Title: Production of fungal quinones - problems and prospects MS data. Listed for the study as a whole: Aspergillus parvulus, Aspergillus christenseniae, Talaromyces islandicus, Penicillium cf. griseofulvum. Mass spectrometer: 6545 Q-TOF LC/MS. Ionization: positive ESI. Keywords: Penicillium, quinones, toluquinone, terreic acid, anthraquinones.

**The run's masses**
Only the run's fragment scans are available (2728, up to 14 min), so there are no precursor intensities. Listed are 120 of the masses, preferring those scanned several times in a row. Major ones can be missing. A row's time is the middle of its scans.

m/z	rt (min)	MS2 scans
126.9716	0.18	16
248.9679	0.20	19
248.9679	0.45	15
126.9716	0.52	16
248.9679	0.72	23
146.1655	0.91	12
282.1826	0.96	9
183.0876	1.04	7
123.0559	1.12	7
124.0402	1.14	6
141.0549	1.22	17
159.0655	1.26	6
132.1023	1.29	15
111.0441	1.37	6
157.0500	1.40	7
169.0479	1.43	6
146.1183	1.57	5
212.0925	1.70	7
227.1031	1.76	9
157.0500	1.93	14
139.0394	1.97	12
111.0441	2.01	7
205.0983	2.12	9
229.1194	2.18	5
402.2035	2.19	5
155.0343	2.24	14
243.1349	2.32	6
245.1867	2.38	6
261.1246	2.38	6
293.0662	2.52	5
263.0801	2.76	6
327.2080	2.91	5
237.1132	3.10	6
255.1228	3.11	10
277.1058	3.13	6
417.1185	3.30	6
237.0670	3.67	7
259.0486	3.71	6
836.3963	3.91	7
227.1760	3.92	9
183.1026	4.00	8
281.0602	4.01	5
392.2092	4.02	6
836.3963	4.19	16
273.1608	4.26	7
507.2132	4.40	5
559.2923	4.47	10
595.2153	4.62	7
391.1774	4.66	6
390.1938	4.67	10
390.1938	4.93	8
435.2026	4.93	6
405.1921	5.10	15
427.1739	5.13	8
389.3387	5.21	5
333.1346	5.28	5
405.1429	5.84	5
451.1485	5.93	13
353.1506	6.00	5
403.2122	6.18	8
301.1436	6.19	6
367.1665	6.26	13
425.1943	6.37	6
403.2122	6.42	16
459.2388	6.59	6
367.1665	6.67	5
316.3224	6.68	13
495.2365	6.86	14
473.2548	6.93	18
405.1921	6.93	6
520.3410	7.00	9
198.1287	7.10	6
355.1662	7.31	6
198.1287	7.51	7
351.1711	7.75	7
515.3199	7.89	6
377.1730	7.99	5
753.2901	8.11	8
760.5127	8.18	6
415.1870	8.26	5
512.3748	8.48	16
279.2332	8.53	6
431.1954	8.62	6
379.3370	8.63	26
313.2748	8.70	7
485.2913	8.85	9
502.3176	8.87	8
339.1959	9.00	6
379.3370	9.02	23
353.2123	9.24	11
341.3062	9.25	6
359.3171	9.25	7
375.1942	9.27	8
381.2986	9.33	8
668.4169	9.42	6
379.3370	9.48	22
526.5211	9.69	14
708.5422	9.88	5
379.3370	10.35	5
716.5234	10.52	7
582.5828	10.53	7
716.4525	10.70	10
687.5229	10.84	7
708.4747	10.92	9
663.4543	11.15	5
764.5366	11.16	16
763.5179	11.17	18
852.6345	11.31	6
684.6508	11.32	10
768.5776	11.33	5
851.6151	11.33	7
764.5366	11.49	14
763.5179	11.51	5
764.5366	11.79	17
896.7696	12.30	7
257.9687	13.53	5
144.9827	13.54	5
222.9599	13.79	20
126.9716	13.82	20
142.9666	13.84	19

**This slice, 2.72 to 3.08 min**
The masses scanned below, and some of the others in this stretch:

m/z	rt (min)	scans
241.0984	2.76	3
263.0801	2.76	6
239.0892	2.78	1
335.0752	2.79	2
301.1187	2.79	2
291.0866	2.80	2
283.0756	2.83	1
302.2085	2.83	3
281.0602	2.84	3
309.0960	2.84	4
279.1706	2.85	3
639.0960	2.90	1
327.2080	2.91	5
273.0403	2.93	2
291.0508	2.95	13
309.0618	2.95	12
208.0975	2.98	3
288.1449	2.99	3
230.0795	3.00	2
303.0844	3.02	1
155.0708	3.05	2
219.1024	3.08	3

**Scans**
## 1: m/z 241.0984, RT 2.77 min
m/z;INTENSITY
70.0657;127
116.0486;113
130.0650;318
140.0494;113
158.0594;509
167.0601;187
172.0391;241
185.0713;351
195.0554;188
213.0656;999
Ion C14H13N2O2+, likely [M+H]+ of C14H12N2O2; structure open.
Annotated peaks: m/z 213.0656 C12H9N2O2+ loss of C2H4 | m/z 195.0554 C12H7N2O+ loss of C2H6O | m/z 185.0713 C11H9N2O+ loss of C3H4O | m/z 172.0391 C10H6NO2+ loss of C4H7N | m/z 167.0601 C11H7N2+ loss of C3H6O2 | m/z 158.0594 C10H8NO+ loss of C4H5NO | m/z 140.0494 C10H6N+ | m/z 130.0650 C9H8N+ | m/z 116.0486 C8H6N+ | m/z 70.0657 C4H8N+

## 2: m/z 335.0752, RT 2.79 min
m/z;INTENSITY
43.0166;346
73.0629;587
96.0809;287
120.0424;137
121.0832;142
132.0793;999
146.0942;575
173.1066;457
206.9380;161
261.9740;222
Low-mass fragments fit 96.0809 C6H10N+, 43.0166 C2H3O+.

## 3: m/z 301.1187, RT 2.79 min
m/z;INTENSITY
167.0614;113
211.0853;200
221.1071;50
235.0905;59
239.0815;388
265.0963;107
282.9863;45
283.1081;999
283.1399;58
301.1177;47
Tentatively 3,4,5-trihydroxy-1-(9H-pyrido[3,4-b]indol-1-yl)pentan-1-one, O=C(CC(O)C(O)CO)c1nccc2c1[nH]c1ccccc12 (C16H16N2O4, [M+H]+).
Annotated peaks: m/z 301.1177 C16H17N2O4+ (precursor) | m/z 283.1081 C16H15N2O3+ loss of H2O | m/z 265.0963 C16H13N2O2+ loss of 2 H2O | m/z 239.0815 C14H11N2O2+ loss of C2H6O2 | m/z 221.1071 C15H13N2+ loss of CH4O4 | m/z 211.0853 C13H11N2O+ loss of C3H6O3
Ranked candidates for C16H16N2O4 [M+H]+: 3,4,5-trihydroxy-1-(9H-pyrido[3,4-b]indol-1-yl)pentan-1-one, O=C(CC(O)C(O)CO)c1nccc2c1[nH]c1ccccc12, p=0.60 | 3,4,5-trihydroxy-2-(9H-pyrido[3,4-b]indol-1-yl)pentanal, O=CC(c1nccc2c1[nH]c1ccccc12)C(O)C(O)CO, p=0.03 | none of these, p=0.37

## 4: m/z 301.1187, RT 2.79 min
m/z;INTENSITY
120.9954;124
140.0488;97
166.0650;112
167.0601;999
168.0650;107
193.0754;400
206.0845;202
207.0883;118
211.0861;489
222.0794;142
Ion C16H17N2O4+, likely [M+H]+ of C16H16N2O4; structure open.
Annotated peaks: m/z 222.0794 C14H10N2O+• | m/z 211.0861 C13H11N2O+ loss of C3H6O3 | m/z 207.0883 C11H13NO3+• | m/z 206.0845 C14H10N2+• | m/z 193.0754 C13H9N2+ | m/z 167.0601 C11H7N2+ | m/z 166.0650 C12H8N+ | m/z 140.0488 C10H6N+
Ranked candidates for C16H16N2O4 [M+H]+: 3,4,5-trihydroxy-1-(9H-pyrido[3,4-b]indol-1-yl)pentan-1-one, O=C(CC(O)C(O)CO)c1nccc2c1[nH]c1ccccc12, p=0.51 | none of these, p=0.49

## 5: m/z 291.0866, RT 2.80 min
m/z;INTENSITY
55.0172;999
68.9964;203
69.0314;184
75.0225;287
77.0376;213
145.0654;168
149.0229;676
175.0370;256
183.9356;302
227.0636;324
Best ion formula, uncertain: C15H15O6+.
Annotated peaks: m/z 175.0370 C10H7O3+ | m/z 149.0229 C8H5O3+ | m/z 145.0654 C10H9O+ | m/z 77.0376 C6H5+ | m/z 68.9964 C3HO2+ | m/z 55.0172 C3H3O+

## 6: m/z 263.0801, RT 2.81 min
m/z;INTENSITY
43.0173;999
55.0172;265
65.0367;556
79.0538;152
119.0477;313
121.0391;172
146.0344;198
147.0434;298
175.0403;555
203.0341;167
Appears at about the same time as scan 1, and together they fit one molecule, C14H12N2O2, as [M+H]+ there and [M+Na]+ here. Going by this scan only: Low-mass fragments fit 79.0538 C6H7+, 55.0172 C3H3O+, 43.0173 C2H3O+.

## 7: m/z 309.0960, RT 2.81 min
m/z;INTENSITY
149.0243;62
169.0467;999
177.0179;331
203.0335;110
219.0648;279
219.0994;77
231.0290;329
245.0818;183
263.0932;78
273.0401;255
Best ion formula, uncertain: C13H18NaO7+. A better scan would help confirm this.
Annotated peaks: m/z 219.0648 C12H11O4+ | m/z 203.0335 C11H7O4+ | m/z 169.0467 C6H10NaO4+

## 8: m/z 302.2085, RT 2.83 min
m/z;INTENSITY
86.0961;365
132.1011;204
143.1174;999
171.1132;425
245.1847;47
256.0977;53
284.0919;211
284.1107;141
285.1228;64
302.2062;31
Ion C14H28N3O4+, likely [M+H]+ of C14H27N3O4; structure open.
Annotated peaks: m/z 302.2062 C14H28N3O4+ (precursor) | m/z 245.1847 C12H25N2O3+ loss of C2H3NO | m/z 171.1132 C8H15N2O2+ | m/z 143.1174 C7H15N2O+ | m/z 132.1011 C6H14NO2+ | m/z 86.0961 C5H12N+

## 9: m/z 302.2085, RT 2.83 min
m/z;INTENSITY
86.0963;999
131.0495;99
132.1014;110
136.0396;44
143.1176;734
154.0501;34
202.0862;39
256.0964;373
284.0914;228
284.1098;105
Best ion formula, uncertain: C14H28N3O4+.
Annotated peaks: m/z 143.1176 C7H15N2O+ | m/z 136.0396 C7H6NO2+ | m/z 132.1014 C6H14NO2+ | m/z 131.0495 C9H7O+ | m/z 86.0963 C5H12N+
Ranked candidates for C14H27N3O4 [M+H]+: Gly-Ile-Ile, CCC(C)C(NC(=O)C(NC(=O)CN)C(C)CC)C(=O)O, p=0.10 | CC(C)CC(N)C(=O)NCC(=O)NC(CC(C)C)C(=O)O, p=0.08 | Gly-Leu-Leu, CC(C)CC(NC(=O)C(CC(C)C)NC(=O)CN)C(=O)O, p=0.08 | Ile-Gly-Ile, CCC(C)C(N)C(=O)NCC(=O)NC(C(=O)O)C(C)CC, p=0.06 | Gly-Leu-Ile, CCC(C)C(NC(=O)C(CC(C)C)NC(=O)CN)C(=O)O, p=0.06 | none of these, p=0.62

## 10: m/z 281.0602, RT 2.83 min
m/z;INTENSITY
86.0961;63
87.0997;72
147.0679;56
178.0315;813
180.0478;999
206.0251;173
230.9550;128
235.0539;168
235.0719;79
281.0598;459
Ion C12H13N2O4S+, likely [M+H]+ of C12H12N2O4S; structure open.
Annotated peaks: m/z 281.0598 C12H13N2O4S+ (precursor) | m/z 235.0719 C11H11N2O4+ loss of CH2S | m/z 235.0539 C11H11N2O2S+ loss of CH2O2 | m/z 206.0251 C10H8NO2S+ loss of C2H5NO2 | m/z 180.0478 C9H10NOS+ | m/z 178.0315 C9H8NOS+

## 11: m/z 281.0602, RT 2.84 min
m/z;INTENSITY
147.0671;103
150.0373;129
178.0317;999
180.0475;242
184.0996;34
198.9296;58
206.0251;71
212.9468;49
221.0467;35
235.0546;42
Ion C12H13N2O4S+, likely [M+H]+ of C12H12N2O4S; structure open.
Annotated peaks: m/z 206.0251 C10H8NO2S+ loss of C2H5NO2 | m/z 180.0475 C9H10NOS+ | m/z 178.0317 C9H8NOS+ | m/z 150.0373 C8H8NS+ | m/z 147.0671 C9H9NO+•
Ranked candidates for C12H12N2O4S [M+H]+: O=C(O)CNC(=O)C1CSC(c2ccccc2O)=N1 (in silico), p=0.15 | none of these, p=0.85

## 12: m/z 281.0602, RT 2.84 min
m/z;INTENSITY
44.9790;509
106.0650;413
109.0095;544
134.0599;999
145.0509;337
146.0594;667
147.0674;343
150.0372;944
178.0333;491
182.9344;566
Ion C12H13N2O4S+, likely [M+H]+ of C12H12N2O4S; structure open.
Annotated peaks: m/z 150.0372 C8H8NS+ | m/z 147.0674 C9H9NO+• | m/z 146.0594 C9H8NO+ | m/z 145.0509 C9H7NO+• | m/z 134.0599 C8H8NO+ | m/z 109.0095 C6H5S+ | m/z 106.0650 C7H8N+ | m/z 44.9790 CHS+
Ranked candidates for C12H12N2O4S [M+H]+: Cc1ccc(NC2SC(=O)N(CC(=O)O)C2=O)cc1, p=0.12 | CN1C(=O)SC(N(C)c2ccccc2C(=O)O)C1=O (in silico), p=0.11 | CC1(C(=O)NCC(=O)O)Sc2ccccc2NC1=O, p=0.03 | none of these, p=0.74

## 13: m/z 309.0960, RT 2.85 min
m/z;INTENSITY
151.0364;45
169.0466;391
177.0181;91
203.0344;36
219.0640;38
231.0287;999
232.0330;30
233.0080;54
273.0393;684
Best ion formula, uncertain: C13H18NaO7+. A better scan would help confirm this. Much of the strong signal is not assigned to this ion.

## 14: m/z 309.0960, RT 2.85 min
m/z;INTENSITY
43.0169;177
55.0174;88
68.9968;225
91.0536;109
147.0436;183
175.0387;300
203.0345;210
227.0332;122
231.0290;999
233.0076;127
Best ion formula, uncertain: C13H18NaO7+. A better scan would help confirm this.

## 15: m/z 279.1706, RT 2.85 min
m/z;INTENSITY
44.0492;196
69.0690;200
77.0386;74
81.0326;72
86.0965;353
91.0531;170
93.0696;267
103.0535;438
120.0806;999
C15H22N2O3, [M+H]+: H-Leu-Phe-OH or an isomer (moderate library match). O=C(O)C(Cc1ccccc1)NC(=O)C(N)CC(C)C.
Annotated peaks: m/z 120.0806 C8H10N+ | m/z 103.0535 C8H7+ | m/z 93.0696 C7H9+ | m/z 91.0531 C7H7+ | m/z 86.0965 C5H12N+ | m/z 77.0386 C6H5+ | m/z 44.0492 C2H6N+

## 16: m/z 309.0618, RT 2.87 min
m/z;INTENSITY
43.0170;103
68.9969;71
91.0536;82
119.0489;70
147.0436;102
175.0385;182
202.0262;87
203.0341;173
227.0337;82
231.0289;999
Ion C14H13O8+, likely [M+H]+ of C14H12O8; structure open.
Annotated peaks: m/z 231.0289 C12H7O5+ loss of C2H6O3 | m/z 227.0337 C13H7O4+ | m/z 203.0341 C11H7O4+ | m/z 175.0385 C10H7O3+ | m/z 147.0436 C9H7O2+ | m/z 119.0489 C8H7O+ | m/z 91.0536 C7H7+ | m/z 68.9969 C3HO2+ | m/z 43.0170 C2H3O+
Ranked candidates for C14H12O8 [M+H]+: CC(=O)CC(O)c1coc2cc(O)c(O)c(C(=O)O)c2c1=O, p=0.35 | none of these, p=0.65

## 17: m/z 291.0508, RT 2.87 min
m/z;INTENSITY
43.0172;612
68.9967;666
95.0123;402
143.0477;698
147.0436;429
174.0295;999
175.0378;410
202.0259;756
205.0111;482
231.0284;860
Appears at about the same time as scan 16, and together they fit one molecule, C14H12O8, as [M+H]+ there and [M+H-H2O]+ here. That would make the ion C14H11O7+.
Annotated peaks: m/z 231.0284 C12H7O5+ loss of C2H4O2 | m/z 202.0259 C11H6O4+• | m/z 175.0378 C10H7O3+ | m/z 174.0295 C10H6O3+• | m/z 147.0436 C9H7O2+ | m/z 143.0477 C10H7O+ | m/z 95.0123 C5H3O2+ | m/z 68.9967 C3HO2+ | m/z 43.0172 C2H3O+

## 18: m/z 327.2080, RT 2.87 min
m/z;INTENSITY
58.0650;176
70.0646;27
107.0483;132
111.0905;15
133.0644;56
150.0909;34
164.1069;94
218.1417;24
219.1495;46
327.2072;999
Composition C20H27N2O2+; not identified further.
Annotated peaks: m/z 327.2072 C20H27N2O2+ (precursor) | m/z 219.1495 C13H19N2O+ | m/z 218.1417 C13H18N2O+• | m/z 164.1069 C10H14NO+ | m/z 150.0909 C9H12NO+ | m/z 133.0644 C9H9O+ | m/z 111.0905 C6H11N2+ | m/z 107.0483 C7H7O+ | m/z 70.0646 C4H8N+ | m/z 58.0650 C3H8N+

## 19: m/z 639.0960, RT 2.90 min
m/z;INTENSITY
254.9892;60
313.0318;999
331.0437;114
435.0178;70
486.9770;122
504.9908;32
Ion C28H24NaO16+, likely [2M+Na]+ of C14H12O8; structure open. Another ion of the same compound would help confirm this.
Annotated peaks: m/z 331.0437 C16H11O8+

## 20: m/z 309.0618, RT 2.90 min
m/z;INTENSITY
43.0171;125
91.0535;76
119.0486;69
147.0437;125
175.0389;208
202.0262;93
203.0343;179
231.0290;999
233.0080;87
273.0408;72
Ion C14H13O8+, likely [M+H]+ of C14H12O8; structure open.
Annotated peaks: m/z 231.0290 C12H7O5+ loss of C2H6O3 | m/z 203.0343 C11H7O4+ | m/z 175.0389 C10H7O3+ | m/z 147.0437 C9H7O2+ | m/z 119.0486 C8H7O+ | m/z 91.0535 C7H7+ | m/z 43.0171 C2H3O+
Ranked candidates for C14H12O8 [M+H]+: CC(=O)CC(O)c1coc2cc(O)c(O)c(C(=O)O)c2c1=O, p=0.35 | none of these, p=0.65

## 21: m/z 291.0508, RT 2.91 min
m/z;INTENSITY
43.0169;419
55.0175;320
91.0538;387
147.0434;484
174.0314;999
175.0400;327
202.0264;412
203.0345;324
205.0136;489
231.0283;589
Comes out with scan 16, and together they fit one molecule, C14H12O8, as [M+H]+ there and [M+H-H2O]+ here. That would make the ion C14H11O7+.
Annotated peaks: m/z 231.0283 C12H7O5+ loss of C2H4O2 | m/z 203.0345 C11H7O4+ loss of C3H4O3 | m/z 202.0264 C11H6O4+• | m/z 174.0314 C10H6O3+• | m/z 147.0434 C9H7O2+ | m/z 91.0538 C7H7+ | m/z 55.0175 C3H3O+ | m/z 43.0169 C2H3O+

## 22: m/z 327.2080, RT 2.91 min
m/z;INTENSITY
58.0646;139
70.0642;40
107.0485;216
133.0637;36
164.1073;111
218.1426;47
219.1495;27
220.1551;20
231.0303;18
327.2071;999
Composition C20H27N2O2+; not identified further.
Annotated peaks: m/z 327.2071 C20H27N2O2+ (precursor) | m/z 219.1495 C13H19N2O+ | m/z 164.1073 C10H14NO+ | m/z 133.0637 C9H9O+ | m/z 107.0485 C7H7O+ | m/z 70.0642 C4H8N+ | m/z 58.0646 C3H8N+

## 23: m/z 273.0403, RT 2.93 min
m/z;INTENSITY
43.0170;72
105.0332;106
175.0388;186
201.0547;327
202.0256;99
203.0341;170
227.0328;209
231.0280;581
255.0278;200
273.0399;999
Elutes with scan 16, and together they fit one molecule, C14H12O8, as [M+H]+ there and [M+H-2H2O]+ here. So this ion is probably C14H9O6+.
Annotated peaks: m/z 273.0399 C14H9O6+ (precursor) | m/z 231.0280 C12H7O5+ loss of C2H2O | m/z 227.0328 C13H7O4+ loss of CH2O2 | m/z 203.0341 C11H7O4+ loss of C3H2O2 | m/z 202.0256 C11H6O4+• | m/z 201.0547 C12H9O3+ loss of C2O3 | m/z 175.0388 C10H7O3+ loss of C4H2O3 | m/z 105.0332 C7H5O+ | m/z 43.0170 C2H3O+

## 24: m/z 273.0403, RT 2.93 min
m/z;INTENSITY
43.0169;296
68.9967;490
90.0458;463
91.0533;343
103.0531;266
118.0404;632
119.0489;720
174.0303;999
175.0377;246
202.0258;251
Elutes with scan 16, and together they fit one molecule, C14H12O8, as [M+H]+ there and [M+H-2H2O]+ here. That would make the ion C14H9O6+.
Annotated peaks: m/z 202.0258 C11H6O4+• | m/z 175.0377 C10H7O3+ loss of C4H2O3 | m/z 174.0303 C10H6O3+• | m/z 118.0404 C8H6O+• | m/z 68.9967 C3HO2+ | m/z 43.0169 C2H3O+

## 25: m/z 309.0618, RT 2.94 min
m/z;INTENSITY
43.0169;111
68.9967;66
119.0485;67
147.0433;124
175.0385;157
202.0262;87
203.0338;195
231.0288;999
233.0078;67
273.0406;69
Ion C14H13O8+, likely [M+H]+ of C14H12O8; structure open.
Annotated peaks: m/z 231.0288 C12H7O5+ loss of C2H6O3 | m/z 203.0338 C11H7O4+ | m/z 175.0385 C10H7O3+ | m/z 147.0433 C9H7O2+ | m/z 119.0485 C8H7O+ | m/z 68.9967 C3HO2+ | m/z 43.0169 C2H3O+
Ranked candidates for C14H12O8 [M+H]+: CC(=O)CC(O)c1coc2cc(O)c(O)c(C(=O)O)c2c1=O, p=0.35 | none of these, p=0.65

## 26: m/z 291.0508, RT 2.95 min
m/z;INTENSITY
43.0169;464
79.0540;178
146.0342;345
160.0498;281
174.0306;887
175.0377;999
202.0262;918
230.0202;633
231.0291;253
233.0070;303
Elutes with scan 16, and together they fit one molecule, C14H12O8, as [M+H]+ there and [M+H-H2O]+ here. So this ion is probably C14H11O7+.
Annotated peaks: m/z 231.0291 C12H7O5+ loss of C2H4O2 | m/z 202.0262 C11H6O4+• | m/z 175.0377 C10H7O3+ | m/z 174.0306 C10H6O3+• | m/z 79.0540 C6H7+ | m/z 43.0169 C2H3O+

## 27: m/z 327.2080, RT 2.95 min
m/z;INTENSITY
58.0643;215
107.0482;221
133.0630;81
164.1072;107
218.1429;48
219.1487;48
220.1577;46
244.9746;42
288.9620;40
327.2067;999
Ion C20H27N2O2+, likely [M+H]+ of C20H26N2O2; structure open.
Annotated peaks: m/z 327.2067 C20H27N2O2+ (precursor) | m/z 220.1577 C13H20N2O+• | m/z 219.1487 C13H19N2O+ | m/z 164.1072 C10H14NO+ | m/z 107.0482 C7H7O+ | m/z 58.0643 C3H8N+
Ranked candidates for C20H26N2O2 [M+H]+: CN1CC(Cc2ccc(O)cc2)N(C)CC1Cc1ccc(O)cc1, p=0.23 | none of these, p=0.77

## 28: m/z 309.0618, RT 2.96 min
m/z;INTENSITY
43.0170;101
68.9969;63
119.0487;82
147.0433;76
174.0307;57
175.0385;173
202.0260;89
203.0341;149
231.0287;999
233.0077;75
Ion C14H13O8+, likely [M+H]+ of C14H12O8; structure open.
Annotated peaks: m/z 231.0287 C12H7O5+ loss of C2H6O3 | m/z 203.0341 C11H7O4+ | m/z 175.0385 C10H7O3+ | m/z 147.0433 C9H7O2+ | m/z 119.0487 C8H7O+ | m/z 68.9969 C3HO2+ | m/z 43.0170 C2H3O+
Ranked candidates for C14H12O8 [M+H]+: CC(=O)CC(O)c1coc2cc(O)c(O)c(C(=O)O)c2c1=O, p=0.35 | none of these, p=0.65

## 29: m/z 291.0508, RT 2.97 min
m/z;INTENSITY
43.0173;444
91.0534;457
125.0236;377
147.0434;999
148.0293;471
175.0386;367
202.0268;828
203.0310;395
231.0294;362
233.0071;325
Elutes with scan 16, and together they fit one molecule, C14H12O8, as [M+H]+ there and [M+H-H2O]+ here. The ion is then C14H11O7+.
Annotated peaks: m/z 231.0294 C12H7O5+ loss of C2H4O2 | m/z 202.0268 C11H6O4+• | m/z 175.0386 C10H7O3+ | m/z 147.0434 C9H7O2+ | m/z 125.0236 C6H5O3+ | m/z 91.0534 C7H7+ | m/z 43.0173 C2H3O+
Ranked candidates for C14H10O7 [M+H]+: Citromycetin, Cc1cc(=O)c2c(o1)-c1c(cc(O)c(O)c1C(=O)O)OC2, p=0.06 | COc1oc(C)c2c1C(=O)c1c(O)c(O)cc(O)c1C2=O, p=0.05 | none of these, p=0.89

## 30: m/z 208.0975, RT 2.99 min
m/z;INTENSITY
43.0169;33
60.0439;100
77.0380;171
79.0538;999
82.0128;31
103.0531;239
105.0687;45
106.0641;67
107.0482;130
Composition C11H14NO3+; not identified further.
Annotated peaks: m/z 107.0482 C7H7O+ | m/z 106.0641 C7H8N+ | m/z 105.0687 C8H9+ | m/z 103.0531 C8H7+ | m/z 79.0538 C6H7+ | m/z 77.0380 C6H5+ | m/z 60.0439 C2H6NO+

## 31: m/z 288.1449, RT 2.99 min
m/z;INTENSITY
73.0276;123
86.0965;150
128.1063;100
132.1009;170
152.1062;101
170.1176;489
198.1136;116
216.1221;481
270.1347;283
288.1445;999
Ion C13H22NO6+, likely [M+H]+ of C13H21NO6; structure open.
Annotated peaks: m/z 288.1445 C13H22NO6+ (precursor) | m/z 216.1221 C10H18NO4+ loss of C3H4O2 | m/z 170.1176 C9H16NO2+ | m/z 152.1062 C9H14NO+ | m/z 132.1009 C6H14NO2+ | m/z 128.1063 C7H14NO+ | m/z 86.0965 C5H12N+ | m/z 73.0276 C3H5O2+

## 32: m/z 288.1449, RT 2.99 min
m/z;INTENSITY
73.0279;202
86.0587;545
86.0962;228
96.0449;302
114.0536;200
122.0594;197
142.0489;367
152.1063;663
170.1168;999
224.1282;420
Ion C13H22NO6+, likely [M+H]+ of C13H21NO6; structure open.
Annotated peaks: m/z 224.1282 C12H18NO3+ loss of CH2O2 + H2O | m/z 170.1168 C9H16NO2+ | m/z 152.1063 C9H14NO+ | m/z 142.0489 C6H8NO3+ | m/z 122.0594 C7H8NO+ | m/z 114.0536 C5H8NO2+ | m/z 96.0449 C5H6NO+ | m/z 86.0962 C5H12N+ | m/z 86.0587 C4H8NO+ | m/z 73.0279 C3H5O2+

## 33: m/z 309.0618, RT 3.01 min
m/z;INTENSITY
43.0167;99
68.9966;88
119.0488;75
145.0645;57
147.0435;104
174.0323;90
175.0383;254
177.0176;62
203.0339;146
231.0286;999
Ion C14H13O8+, likely [M+H]+ of C14H12O8; structure open.
Annotated peaks: m/z 231.0286 C12H7O5+ loss of C2H6O3 | m/z 203.0339 C11H7O4+ | m/z 177.0176 C9H5O4+ | m/z 175.0383 C10H7O3+ | m/z 147.0435 C9H7O2+ | m/z 145.0645 C10H9O+ | m/z 119.0488 C8H7O+ | m/z 68.9966 C3HO2+ | m/z 43.0167 C2H3O+
Ranked candidates for C14H12O8 [M+H]+: CC(=O)CC(O)c1coc2cc(O)c(O)c(C(=O)O)c2c1=O, p=0.35 | none of these, p=0.65

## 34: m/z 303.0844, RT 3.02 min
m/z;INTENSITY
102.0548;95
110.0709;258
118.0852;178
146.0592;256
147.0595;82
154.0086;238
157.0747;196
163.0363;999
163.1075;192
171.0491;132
Low-mass fragments fit 118.0852 C5H12NO2+, 102.0548 C4H8NO2+.

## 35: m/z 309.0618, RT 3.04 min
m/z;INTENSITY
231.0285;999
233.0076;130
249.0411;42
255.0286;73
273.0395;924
Ion C14H13O8+, likely [M+H]+ of C14H12O8; structure open.
Annotated peaks: m/z 273.0395 C14H9O6+ loss of 2 H2O | m/z 231.0285 C12H7O5+ loss of C2H6O3

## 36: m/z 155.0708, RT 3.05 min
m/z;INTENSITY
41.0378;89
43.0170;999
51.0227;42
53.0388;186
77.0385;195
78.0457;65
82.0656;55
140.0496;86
Ion C8H11O3+, likely [M+H]+ of C8H10O3; structure open.
Annotated peaks: m/z 77.0385 C6H5+ loss of C2H6O3 | m/z 53.0388 C4H5+ | m/z 51.0227 C4H3+ | m/z 43.0170 C2H3O+ | m/z 41.0378 C3H5+
Ranked candidates for C8H10O3 [M+H]+: 3-(3-oxobutyl)-2H-furan-5-one, CC(=O)CCC1=CC(=O)OC1, p=0.15 | 4-hydroxy-3,5,6-trimethyl-2H-pyran-2-one, Cc1oc(=O)c(C)c(O)c1C, p=0.03 | none of these, p=0.82

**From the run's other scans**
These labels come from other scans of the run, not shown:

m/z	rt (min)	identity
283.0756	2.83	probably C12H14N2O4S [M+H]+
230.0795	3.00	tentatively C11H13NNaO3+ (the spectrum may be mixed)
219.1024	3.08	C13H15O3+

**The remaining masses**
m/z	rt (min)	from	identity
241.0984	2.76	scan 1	probably C14H12N2O2 [M+H]+
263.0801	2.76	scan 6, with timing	probably [M+Na]+ of the molecule that gives 241.0984 (C14H12N2O2)
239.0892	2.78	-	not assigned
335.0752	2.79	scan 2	not assigned
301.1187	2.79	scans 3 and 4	tentatively 3,4,5-trihydroxy-1-(9H-pyrido[3,4-b]indol-1-yl)pentan-1-one, C16H16N2O4 [M+H]+
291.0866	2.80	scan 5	tentatively C15H15O6+
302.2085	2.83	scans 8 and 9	probably C14H27N3O4 [M+H]+
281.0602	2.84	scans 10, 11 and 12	probably C12H12N2O4S [M+H]+
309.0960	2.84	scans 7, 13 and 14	tentatively C13H18NaO7+
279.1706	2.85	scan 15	tentatively H-Leu-Phe-OH or an isomer, C15H22N2O3 [M+H]+
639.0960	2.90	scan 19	probably C14H12O8 [2M+Na]+
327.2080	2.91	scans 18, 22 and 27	probably C20H26N2O2 [M+H]+
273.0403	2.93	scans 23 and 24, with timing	probably [M+H-2H2O]+ of the molecule that gives 309.0618 (C14H12O8)
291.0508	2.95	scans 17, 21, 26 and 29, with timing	probably [M+H-H2O]+ of the molecule that gives 309.0618 (C14H12O8)
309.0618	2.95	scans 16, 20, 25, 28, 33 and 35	probably C14H12O8 [M+H]+
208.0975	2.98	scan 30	C11H14NO3+
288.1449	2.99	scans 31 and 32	probably C13H21NO6 [M+H]+
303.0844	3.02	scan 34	not assigned
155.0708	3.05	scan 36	probably C8H10O3 [M+H]+

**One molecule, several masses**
- At 2.76 min, 2 masses probably come from one molecule, C14H12N2O2: 241.0984 [M+H]+ and 263.0801 [M+Na]+.
- At 2.95 min, 3 masses probably come from one molecule, C14H12O8: 309.0618 [M+H]+, 291.0508 [M+H-H2O]+ and 273.0403 [M+H-2H2O]+.